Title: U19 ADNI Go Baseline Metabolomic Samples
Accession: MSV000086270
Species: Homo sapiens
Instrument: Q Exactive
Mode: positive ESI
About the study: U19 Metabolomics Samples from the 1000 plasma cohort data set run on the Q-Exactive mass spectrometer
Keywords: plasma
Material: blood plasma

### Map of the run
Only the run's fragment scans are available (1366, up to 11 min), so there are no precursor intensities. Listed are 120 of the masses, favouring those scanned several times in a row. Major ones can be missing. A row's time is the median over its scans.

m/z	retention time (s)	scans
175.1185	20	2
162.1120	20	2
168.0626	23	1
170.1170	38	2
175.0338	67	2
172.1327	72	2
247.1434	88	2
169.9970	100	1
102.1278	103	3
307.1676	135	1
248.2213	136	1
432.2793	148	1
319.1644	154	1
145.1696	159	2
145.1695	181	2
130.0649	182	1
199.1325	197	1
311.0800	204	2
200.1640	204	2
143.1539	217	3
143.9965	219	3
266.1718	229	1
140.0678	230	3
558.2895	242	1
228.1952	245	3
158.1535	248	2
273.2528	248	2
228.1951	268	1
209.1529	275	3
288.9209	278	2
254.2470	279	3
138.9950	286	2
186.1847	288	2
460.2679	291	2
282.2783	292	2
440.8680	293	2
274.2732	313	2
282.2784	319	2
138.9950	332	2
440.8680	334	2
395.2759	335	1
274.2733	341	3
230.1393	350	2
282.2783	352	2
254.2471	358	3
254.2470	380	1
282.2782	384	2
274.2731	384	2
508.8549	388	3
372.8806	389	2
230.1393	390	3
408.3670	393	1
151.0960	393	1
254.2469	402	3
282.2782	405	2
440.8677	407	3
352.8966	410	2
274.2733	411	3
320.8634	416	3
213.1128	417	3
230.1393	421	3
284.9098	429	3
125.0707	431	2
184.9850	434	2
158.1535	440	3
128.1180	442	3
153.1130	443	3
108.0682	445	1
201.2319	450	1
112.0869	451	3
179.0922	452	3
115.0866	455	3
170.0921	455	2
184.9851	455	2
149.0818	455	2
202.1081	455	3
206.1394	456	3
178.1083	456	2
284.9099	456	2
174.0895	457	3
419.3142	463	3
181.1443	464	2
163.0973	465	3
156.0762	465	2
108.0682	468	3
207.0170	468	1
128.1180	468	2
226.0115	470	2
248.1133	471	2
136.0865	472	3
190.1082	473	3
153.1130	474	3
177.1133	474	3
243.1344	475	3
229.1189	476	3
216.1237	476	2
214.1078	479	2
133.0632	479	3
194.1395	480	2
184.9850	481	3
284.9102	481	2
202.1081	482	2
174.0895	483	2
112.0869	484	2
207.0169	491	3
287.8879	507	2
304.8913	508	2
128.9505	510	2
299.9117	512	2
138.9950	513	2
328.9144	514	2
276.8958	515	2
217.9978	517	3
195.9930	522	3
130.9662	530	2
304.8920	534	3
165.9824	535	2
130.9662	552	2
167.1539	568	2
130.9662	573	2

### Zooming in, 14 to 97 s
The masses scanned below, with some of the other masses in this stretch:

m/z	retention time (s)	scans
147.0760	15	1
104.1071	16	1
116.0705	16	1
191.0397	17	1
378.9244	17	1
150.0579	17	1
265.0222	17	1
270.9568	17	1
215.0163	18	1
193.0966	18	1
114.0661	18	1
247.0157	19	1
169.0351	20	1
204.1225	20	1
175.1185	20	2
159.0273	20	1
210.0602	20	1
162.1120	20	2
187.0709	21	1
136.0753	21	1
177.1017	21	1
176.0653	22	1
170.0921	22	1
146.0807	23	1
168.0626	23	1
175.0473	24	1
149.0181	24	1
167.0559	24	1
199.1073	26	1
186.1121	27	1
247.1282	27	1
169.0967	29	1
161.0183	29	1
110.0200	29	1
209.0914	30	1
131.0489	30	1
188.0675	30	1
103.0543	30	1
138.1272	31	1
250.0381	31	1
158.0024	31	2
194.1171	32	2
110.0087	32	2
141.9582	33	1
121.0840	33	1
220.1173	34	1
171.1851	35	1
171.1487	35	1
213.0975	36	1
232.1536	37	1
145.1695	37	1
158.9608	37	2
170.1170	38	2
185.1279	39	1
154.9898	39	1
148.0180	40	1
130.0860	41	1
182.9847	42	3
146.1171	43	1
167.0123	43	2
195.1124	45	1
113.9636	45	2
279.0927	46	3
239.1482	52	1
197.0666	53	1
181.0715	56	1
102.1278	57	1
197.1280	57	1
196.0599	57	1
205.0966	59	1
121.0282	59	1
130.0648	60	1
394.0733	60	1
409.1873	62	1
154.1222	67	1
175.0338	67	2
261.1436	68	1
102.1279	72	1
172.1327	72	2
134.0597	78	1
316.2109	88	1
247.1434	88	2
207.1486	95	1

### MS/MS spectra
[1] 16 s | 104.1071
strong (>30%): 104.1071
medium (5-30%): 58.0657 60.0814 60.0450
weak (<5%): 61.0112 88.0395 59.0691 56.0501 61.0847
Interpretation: C5H14NO, seen as [M]+; assigned to Choline, C[N+](C)(C)CCO. Confidence 0.90. Class: Organonitrogen compounds.
Possible structures for C5H14NO [M]+ (probability):
Choline, C[N+](C)(C)CCO, p=0.90
something else, p=0.10
Fragment ions:
m/z 58.0657 C3H8N+ dimethyliminium
m/z 60.0450 C2H6NO+ (loss of C3H8)
m/z 60.0814 C3H10N+ protonated trimethylamine
m/z 104.1071 C5H14NO+ precursor

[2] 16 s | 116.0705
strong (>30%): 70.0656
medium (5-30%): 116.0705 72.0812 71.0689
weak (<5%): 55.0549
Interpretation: Ion formula C5H10NO2+; adduct and structure open. Possibly formed in the source. Confidence 1.00.
Fragment ions:
m/z 70.0656 C4H8N+ (loss of CH2O2)
m/z 72.0812 C4H10N+ (loss of CO2)
m/z 116.0705 C5H10NO2+ precursor

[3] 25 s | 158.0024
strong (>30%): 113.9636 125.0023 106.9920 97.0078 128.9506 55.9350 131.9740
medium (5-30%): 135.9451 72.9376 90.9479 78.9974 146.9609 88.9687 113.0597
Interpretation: Likely inorganic or metal-containing ion. A better scan would help confirm this. Confidence 0.78.

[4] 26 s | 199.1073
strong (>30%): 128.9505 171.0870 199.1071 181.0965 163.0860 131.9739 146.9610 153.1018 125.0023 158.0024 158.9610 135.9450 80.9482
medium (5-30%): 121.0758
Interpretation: C9H15N2O3+; most likely C9H14N2O3 as [M+H]+. No structure assigned. Some main peaks are unassigned, so the spectrum may be mixed.

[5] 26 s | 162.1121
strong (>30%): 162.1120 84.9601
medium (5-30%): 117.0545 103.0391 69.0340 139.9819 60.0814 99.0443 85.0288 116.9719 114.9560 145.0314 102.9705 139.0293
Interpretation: Ion formula C7H16NO3+; adduct and structure open. Confidence 0.99.
Fragment ions:
m/z 60.0814 C3H10N+ (loss of C4H6O3)
m/z 69.0340 C4H5O+
m/z 85.0288 C4H5O2+
m/z 99.0443 C5H7O2+
m/z 103.0391 C4H7O3+ (loss of C3H9N)
m/z 117.0545 C5H9O3+ (loss of C2H7N)
m/z 162.1120 C7H16NO3+ precursor

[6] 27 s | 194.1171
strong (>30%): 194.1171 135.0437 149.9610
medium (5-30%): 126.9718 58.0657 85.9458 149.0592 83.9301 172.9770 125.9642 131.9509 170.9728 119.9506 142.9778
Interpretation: C11H16NO2+; most likely C11H15NO2 as [M+H]+. No structure assigned.

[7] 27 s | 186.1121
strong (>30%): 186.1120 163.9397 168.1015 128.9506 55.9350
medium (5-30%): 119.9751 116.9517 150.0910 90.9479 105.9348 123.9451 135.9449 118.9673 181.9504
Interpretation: Ion formula C9H16NO3+; adduct and structure open. A better scan would help confirm this. Some main peaks are unassigned, so the spectrum may be mixed.

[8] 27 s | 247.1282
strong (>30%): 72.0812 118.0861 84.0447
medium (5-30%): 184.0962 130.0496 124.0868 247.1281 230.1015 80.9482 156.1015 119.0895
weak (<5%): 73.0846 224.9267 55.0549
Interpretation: Tentatively gamma-glutamylvaline, CC(C)C(NC(=O)CCC(N)C(=O)O)C(=O)O (C10H18N2O5, [M+H]+). Confidence 0.70.
Possible structures for C10H18N2O5 [M+H]+ (probability):
gamma-glutamylvaline, CC(C)C(NC(=O)CCC(N)C(=O)O)C(=O)O, p=0.70
2-amino-5-[[(1S)-1-carboxybutyl]amino]-5-oxopentanoic acid, CCCC(NC(=O)CCC(N)C(=O)O)C(=O)O, p=0.04
something else, p=0.26
Fragment ions:
m/z 55.0549 C4H7+ (loss of C6H12N2O5)
m/z 72.0812 C4H10N+ (loss of C6H9NO5)
m/z 84.0447 C4H6NO+ (loss of C6H13NO4)
m/z 118.0861 C5H12NO2+ (loss of C5H7NO3)
m/z 130.0496 C5H8NO3+ (loss of C5H11NO2)
m/z 156.1015 C8H14NO2+ (loss of C2H5NO3)
m/z 184.0962 C9H14NO3+ (loss of CH5NO2)
m/z 230.1015 C10H16NO5+ (loss of NH3)
m/z 247.1281 C10H19N2O5+ precursor

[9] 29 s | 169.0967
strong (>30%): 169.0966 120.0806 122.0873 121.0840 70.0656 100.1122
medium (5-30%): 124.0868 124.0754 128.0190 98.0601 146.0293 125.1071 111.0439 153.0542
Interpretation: Ion formula C8H13N2O2+; adduct and structure open.

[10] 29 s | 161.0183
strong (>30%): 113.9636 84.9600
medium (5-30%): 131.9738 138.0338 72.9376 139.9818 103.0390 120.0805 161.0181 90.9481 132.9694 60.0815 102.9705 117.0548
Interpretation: Likely inorganic or metal-containing ion. Confidence 0.80.

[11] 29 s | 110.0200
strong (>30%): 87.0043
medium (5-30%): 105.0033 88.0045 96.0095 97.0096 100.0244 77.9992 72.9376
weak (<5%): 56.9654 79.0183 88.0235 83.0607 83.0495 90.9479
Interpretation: Likely inorganic or metal-containing ion. Confidence 0.91.

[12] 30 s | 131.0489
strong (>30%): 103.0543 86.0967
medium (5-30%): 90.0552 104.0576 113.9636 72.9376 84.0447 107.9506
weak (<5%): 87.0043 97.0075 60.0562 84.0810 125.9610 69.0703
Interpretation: Losses from the precursor: CO to 103.0543. Low-mass fragments fit 103.0543 C8H7+.

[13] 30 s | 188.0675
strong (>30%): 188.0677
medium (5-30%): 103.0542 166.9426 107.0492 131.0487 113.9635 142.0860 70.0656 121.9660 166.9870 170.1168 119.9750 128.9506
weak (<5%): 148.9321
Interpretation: Best ion formula, uncertain: C9H11NNaO2+. A better scan would help confirm this.

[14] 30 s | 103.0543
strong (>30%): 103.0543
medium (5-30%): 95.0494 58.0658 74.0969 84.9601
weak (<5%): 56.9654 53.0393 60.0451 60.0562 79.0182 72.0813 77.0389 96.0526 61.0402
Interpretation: Best ion formula, uncertain: C8H7+. The call may need more than this one scan.

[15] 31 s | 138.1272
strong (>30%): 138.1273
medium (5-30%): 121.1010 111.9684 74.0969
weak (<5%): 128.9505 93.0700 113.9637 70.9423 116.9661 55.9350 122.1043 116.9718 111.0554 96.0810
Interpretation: Ion formula C9H16N+; adduct and structure open. Confidence 0.90.
Fragment ions:
m/z 74.0969 C4H12N+ (loss of C5H4)
m/z 93.0700 C7H9+ (loss of C2H7N)
m/z 96.0810 C6H10N+ (loss of C3H6)
m/z 121.1010 C9H13+ (loss of NH3)
m/z 138.1273 C9H16N+ precursor

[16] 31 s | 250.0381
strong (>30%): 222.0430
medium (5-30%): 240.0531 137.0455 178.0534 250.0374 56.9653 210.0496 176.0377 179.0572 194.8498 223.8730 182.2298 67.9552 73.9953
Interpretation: Reads as calcium adduct ion (CaC10H12NO4+). Confidence 0.67.

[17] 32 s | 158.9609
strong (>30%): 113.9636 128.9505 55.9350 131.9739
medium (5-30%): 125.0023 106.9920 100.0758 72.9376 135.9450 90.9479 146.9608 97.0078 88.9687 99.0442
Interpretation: Likely inorganic or metal-containing ion. Confidence 0.80.

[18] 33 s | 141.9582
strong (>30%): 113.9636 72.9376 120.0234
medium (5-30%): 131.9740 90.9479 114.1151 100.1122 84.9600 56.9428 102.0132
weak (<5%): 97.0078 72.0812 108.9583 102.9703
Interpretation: Likely inorganic or metal-containing ion. Confidence 0.80.

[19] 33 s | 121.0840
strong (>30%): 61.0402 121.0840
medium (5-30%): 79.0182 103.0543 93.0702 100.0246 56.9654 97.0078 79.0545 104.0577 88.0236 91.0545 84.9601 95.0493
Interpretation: No annotation.

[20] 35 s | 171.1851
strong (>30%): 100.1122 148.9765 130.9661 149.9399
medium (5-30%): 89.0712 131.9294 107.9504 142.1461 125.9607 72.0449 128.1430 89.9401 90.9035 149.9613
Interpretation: C10H23N2+; most likely C10H22N2 as [M+H]+. No structure assigned. Some main peaks are unassigned, so the spectrum may be mixed.

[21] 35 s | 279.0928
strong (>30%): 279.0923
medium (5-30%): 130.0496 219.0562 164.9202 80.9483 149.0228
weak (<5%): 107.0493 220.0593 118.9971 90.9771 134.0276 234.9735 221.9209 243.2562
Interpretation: Best ion formula, uncertain: C18H16OP+. A better scan would help confirm this.

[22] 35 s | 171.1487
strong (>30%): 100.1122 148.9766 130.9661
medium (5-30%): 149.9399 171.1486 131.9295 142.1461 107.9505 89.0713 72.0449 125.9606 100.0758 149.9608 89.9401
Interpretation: C9H19N2O+; most likely C9H18N2O as [M+H]+. No structure assigned. Some main peaks are unassigned, so the spectrum may be mixed.

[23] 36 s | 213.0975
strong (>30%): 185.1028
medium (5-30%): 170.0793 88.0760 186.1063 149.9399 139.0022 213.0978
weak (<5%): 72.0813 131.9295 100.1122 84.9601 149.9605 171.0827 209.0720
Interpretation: Tentatively CN(C=O)c1c(N)n(C)c(=O)n(C)c1=O (C8H12N4O3, [M+H]+). Confidence 0.66.
Possible structures for C8H12N4O3 [M+H]+ (probability):
CN(C=O)c1c(N)n(C)c(=O)n(C)c1=O, p=0.66
something else, p=0.34
Fragment ions:
m/z 72.0813 C4H10N+ (loss of C4H3N3O3)
m/z 88.0760 C4H10NO+ (loss of C4H3N3O2)
m/z 170.0793 C6H10N4O2+•
m/z 185.1028 C7H13N4O2+ (loss of CO)
m/z 213.0978 C8H13N4O3+ precursor

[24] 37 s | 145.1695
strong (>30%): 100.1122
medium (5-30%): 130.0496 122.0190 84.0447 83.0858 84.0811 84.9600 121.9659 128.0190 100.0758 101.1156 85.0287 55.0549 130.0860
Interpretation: C8H21N2+; most likely C8H20N2 as [M+H]+. No structure assigned. Some main peaks are unassigned, so the spectrum may be mixed.

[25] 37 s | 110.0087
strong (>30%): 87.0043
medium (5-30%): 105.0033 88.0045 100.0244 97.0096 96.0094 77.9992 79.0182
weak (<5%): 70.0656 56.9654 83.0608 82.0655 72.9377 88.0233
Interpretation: Reads as magnesium adduct ion (MgC3H4NO2+). Confidence 0.94.

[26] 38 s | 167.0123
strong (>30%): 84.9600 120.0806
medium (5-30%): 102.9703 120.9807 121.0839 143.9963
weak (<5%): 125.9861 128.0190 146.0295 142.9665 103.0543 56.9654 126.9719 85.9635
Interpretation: Reads as calcium adduct ion (CaC5H7N2O2+). Confidence 0.86.

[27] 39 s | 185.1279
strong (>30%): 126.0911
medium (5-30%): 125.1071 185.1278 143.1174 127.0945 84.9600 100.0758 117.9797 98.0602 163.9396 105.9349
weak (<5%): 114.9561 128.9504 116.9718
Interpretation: Tentatively N-[3-(2-oxopyrrolidin-1-yl)propyl]acetamide, CC(=O)NCCCN1CCCC1=O (C9H16N2O2, [M+H]+). Confidence 0.51.
Possible structures for C9H16N2O2 [M+H]+ (probability):
N-[3-(2-oxopyrrolidin-1-yl)propyl]acetamide, CC(=O)NCCCN1CCCC1=O, p=0.51
something else, p=0.49
Fragment ions:
m/z 98.0602 C5H8NO+ (loss of C4H9NO)
m/z 100.0758 C5H10NO+ (loss of C4H7NO)
m/z 125.1071 C7H13N2+ (loss of C2H4O2)
m/z 126.0911 C7H12NO+ (loss of C2H5NO)
m/z 143.1174 C7H15N2O+ (loss of C2H2O)
m/z 185.1278 C9H17N2O2+ precursor

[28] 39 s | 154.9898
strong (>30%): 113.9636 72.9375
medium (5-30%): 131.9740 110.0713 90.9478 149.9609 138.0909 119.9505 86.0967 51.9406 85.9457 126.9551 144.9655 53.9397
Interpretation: Likely inorganic or metal-containing ion. Confidence 0.80.

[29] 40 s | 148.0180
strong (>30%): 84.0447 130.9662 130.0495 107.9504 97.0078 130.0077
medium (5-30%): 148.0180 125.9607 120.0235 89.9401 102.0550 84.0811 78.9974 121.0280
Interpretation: Reads as iron adduct ion (FeC4H12O2+). A better scan would help confirm this. Confidence 0.95.

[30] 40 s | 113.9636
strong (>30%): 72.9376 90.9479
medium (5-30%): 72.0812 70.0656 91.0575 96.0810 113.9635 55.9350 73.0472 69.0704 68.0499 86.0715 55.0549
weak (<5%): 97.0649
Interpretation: Reads as iron adduct ion (FeC2H4NO+). Confidence 0.97.

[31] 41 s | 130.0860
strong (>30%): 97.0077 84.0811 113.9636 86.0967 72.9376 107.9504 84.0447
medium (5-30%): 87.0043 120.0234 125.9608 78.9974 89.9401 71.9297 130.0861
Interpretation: C6H12NO2+; most likely C6H11NO2 as [M+H]+. No structure assigned. Some main peaks are unassigned, so the spectrum may be mixed.

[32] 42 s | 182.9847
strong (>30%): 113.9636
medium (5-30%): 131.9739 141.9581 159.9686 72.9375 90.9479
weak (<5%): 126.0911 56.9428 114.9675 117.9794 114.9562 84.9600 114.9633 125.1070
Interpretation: Likely inorganic or metal-containing ion. Confidence 0.80.

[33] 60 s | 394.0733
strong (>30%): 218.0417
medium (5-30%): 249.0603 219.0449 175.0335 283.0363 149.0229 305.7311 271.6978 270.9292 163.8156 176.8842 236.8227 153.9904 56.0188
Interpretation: C15H17NNaO10+; most likely C15H17NO10 as [M+Na]+. No structure assigned. This ion alone may not settle the call. Confidence 0.92.
Fragment ions:
m/z 149.0229 C8H5O3+
m/z 218.0417 C9H9NNaO4+ (loss of C6H8O6)
m/z 249.0603 C9H13O8+ (loss of C6H4NNaO2)

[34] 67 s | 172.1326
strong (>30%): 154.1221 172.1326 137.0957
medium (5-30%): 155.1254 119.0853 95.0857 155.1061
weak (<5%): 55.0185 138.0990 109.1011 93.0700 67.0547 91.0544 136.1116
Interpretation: Putatively gabapentin (C9H17NO2, [M+H]+): NCC1(CC(=O)O)CCCCC1.
Fragment ions:
m/z 55.0185 C3H3O+ (loss of C6H15NO)
m/z 67.0547 C5H7+ (loss of C4H11NO2)
m/z 91.0544 C7H7+
m/z 93.0700 C7H9+
m/z 95.0857 C7H11+ (loss of C2H7NO2)
m/z 109.1011 C8H13+ (loss of CH5NO2)
m/z 119.0853 C9H11+ (loss of 2 H2O + NH3)
m/z 136.1116 C9H14N+ (loss of 2 H2O)
m/z 137.0957 C9H13O+ (loss of H2O + NH3)
m/z 154.1221 C9H16NO+ (loss of H2O)
m/z 155.1061 C9H15O2+ (loss of NH3)
m/z 172.1326 C9H18NO2+ precursor

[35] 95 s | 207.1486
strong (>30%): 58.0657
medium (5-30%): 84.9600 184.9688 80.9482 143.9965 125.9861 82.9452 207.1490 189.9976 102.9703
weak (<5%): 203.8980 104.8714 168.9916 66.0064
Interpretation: C12H19N2O+; most likely C12H18N2O as [M+H]+. No structure assigned. Confidence 0.94.
Possible structures for C12H18N2O [M+H]+ (probability):
Norlidocaine, CCNCC(=O)Nc1c(C)cccc1C, p=0.38
2-(dimethylamino)-N-(2,6-dimethylphenyl)acetamide, Cc1cccc(C)c1NC(=O)CN(C)C, p=0.05
something else, p=0.57
Fragment ions:
m/z 58.0657 C3H8N+ (loss of C9H11NO)
m/z 207.1490 C12H19N2O+ precursor

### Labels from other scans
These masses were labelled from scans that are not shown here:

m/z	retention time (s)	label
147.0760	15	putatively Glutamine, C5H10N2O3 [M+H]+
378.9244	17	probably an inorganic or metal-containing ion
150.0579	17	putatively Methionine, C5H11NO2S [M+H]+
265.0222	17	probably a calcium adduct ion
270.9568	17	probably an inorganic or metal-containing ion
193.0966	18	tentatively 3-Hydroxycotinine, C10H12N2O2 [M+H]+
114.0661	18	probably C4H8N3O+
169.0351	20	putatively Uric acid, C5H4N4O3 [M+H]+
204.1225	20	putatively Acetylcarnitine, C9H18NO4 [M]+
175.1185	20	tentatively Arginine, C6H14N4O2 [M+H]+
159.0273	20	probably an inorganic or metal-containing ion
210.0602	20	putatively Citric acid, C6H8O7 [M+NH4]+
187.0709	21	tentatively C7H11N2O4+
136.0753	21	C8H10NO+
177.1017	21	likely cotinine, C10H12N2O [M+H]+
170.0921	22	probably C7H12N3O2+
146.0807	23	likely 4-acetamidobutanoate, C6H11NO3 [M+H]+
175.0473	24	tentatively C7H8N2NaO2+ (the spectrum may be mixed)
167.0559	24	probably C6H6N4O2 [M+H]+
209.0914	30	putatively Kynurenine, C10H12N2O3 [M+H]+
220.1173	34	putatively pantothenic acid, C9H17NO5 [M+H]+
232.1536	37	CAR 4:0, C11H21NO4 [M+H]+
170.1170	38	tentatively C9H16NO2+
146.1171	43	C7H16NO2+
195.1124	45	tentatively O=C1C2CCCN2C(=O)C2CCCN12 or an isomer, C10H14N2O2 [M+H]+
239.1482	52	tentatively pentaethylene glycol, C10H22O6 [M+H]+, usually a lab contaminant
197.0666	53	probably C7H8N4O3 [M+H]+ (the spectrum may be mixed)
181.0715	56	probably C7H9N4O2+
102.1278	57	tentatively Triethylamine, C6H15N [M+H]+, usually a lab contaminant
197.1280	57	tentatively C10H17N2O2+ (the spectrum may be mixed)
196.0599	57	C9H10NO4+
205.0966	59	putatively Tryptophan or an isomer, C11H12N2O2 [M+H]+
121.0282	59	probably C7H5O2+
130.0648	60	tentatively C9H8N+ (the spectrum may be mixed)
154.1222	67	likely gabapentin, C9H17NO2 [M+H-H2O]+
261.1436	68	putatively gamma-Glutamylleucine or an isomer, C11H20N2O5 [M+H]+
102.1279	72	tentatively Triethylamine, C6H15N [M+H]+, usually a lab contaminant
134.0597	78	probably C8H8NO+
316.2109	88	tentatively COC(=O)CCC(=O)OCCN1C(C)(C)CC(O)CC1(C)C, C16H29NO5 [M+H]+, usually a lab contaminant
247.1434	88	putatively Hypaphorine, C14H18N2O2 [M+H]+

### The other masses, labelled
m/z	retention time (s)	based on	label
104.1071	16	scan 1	Choline, C5H14NO [M]+
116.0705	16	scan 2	C5H10NO2+
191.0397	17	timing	probably [M+2Na-H]+ of the molecule that gives 147.0760 (putatively Glutamine)
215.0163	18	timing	probably [M+Na]+ of the molecule that gives 210.0602 (putatively Citric acid)
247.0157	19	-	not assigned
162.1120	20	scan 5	C7H16NO3+
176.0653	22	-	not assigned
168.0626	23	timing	probably [M+Na]+ of the molecule that gives 146.0807 (likely 4-acetamidobutanoate)
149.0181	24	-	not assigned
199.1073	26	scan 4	probably C9H14N2O3 [M+H]+ (the spectrum may be mixed)
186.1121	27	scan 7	probably C9H16NO3+ (the spectrum may be mixed)
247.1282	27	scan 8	tentatively gamma-glutamylvaline, C10H18N2O5 [M+H]+
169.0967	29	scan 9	probably C8H13N2O2+
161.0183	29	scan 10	probably an inorganic or metal-containing ion
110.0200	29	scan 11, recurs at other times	probably an inorganic or metal-containing ion (perhaps background, or a peak's tail)
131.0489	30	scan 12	not assigned
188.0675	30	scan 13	tentatively C9H11NNaO2+
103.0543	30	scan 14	tentatively C8H7+
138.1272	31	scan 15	C9H16N+
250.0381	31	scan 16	probably a calcium adduct ion
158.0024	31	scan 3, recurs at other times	probably an inorganic or metal-containing ion (perhaps background, or a peak's tail)
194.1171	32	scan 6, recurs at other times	probably C11H15NO2 [M+H]+ (perhaps background, or a peak's tail)
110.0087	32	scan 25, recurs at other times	probably a magnesium adduct ion (perhaps background, or a peak's tail)
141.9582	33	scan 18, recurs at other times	probably an inorganic or metal-containing ion (perhaps background, or a peak's tail)
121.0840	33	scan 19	not assigned
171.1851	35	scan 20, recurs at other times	probably C10H22N2 [M+H]+ (the spectrum may be mixed) (perhaps background, or a peak's tail)
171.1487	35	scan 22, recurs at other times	probably C9H18N2O [M+H]+ (the spectrum may be mixed) (perhaps background, or a peak's tail)
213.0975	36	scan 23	tentatively CN(C=O)c1c(N)n(C)c(=O)n(C)c1=O, C8H12N4O3 [M+H]+
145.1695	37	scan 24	probably C8H20N2 [M+H]+ (the spectrum may be mixed)
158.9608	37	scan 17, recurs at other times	probably an inorganic or metal-containing ion (perhaps background, or a peak's tail)
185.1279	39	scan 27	tentatively N-[3-(2-oxopyrrolidin-1-yl)propyl]acetamide, C9H16N2O2 [M+H]+
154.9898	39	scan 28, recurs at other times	probably an inorganic or metal-containing ion (perhaps background, or a peak's tail)
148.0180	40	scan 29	probably an iron adduct ion
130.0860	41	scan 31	probably C6H11NO2 [M+H]+ (the spectrum may be mixed)
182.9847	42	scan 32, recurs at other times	probably an inorganic or metal-containing ion (perhaps background, or a peak's tail)
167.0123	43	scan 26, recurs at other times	probably a calcium adduct ion (perhaps background, or a peak's tail)
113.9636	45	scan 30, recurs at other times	probably an iron adduct ion (perhaps background, or a peak's tail)
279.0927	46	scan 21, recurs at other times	tentatively C18H16OP+ (perhaps background, or a peak's tail)
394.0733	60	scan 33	probably C15H17NO10 [M+Na]+
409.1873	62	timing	probably [2M+H]+ of the molecule that gives 205.0966 (putatively Tryptophan or an isomer)
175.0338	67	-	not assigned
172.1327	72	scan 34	putatively gabapentin, C9H17NO2 [M+H]+
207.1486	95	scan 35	probably C12H18N2O [M+H]+

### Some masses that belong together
- At 15 s, 2 masses probably come from one molecule, putatively Glutamine (C5H10N2O3): 147.0760 [M+H]+ and 191.0397 [M+2Na-H]+.
- At 20 s, 2 masses probably come from one molecule, putatively Citric acid (C6H8O7): 210.0602 [M+NH4]+ and 215.0163 [M+Na]+.
- At 23 s, 2 masses probably come from one molecule, likely 4-acetamidobutanoate (C6H11NO3): 146.0807 [M+H]+ and 168.0626 [M+Na]+.
- At 59 s, 2 masses probably come from one molecule, putatively Tryptophan or an isomer (C11H12N2O2): 205.0966 [M+H]+ and 409.1873 [2M+H]+.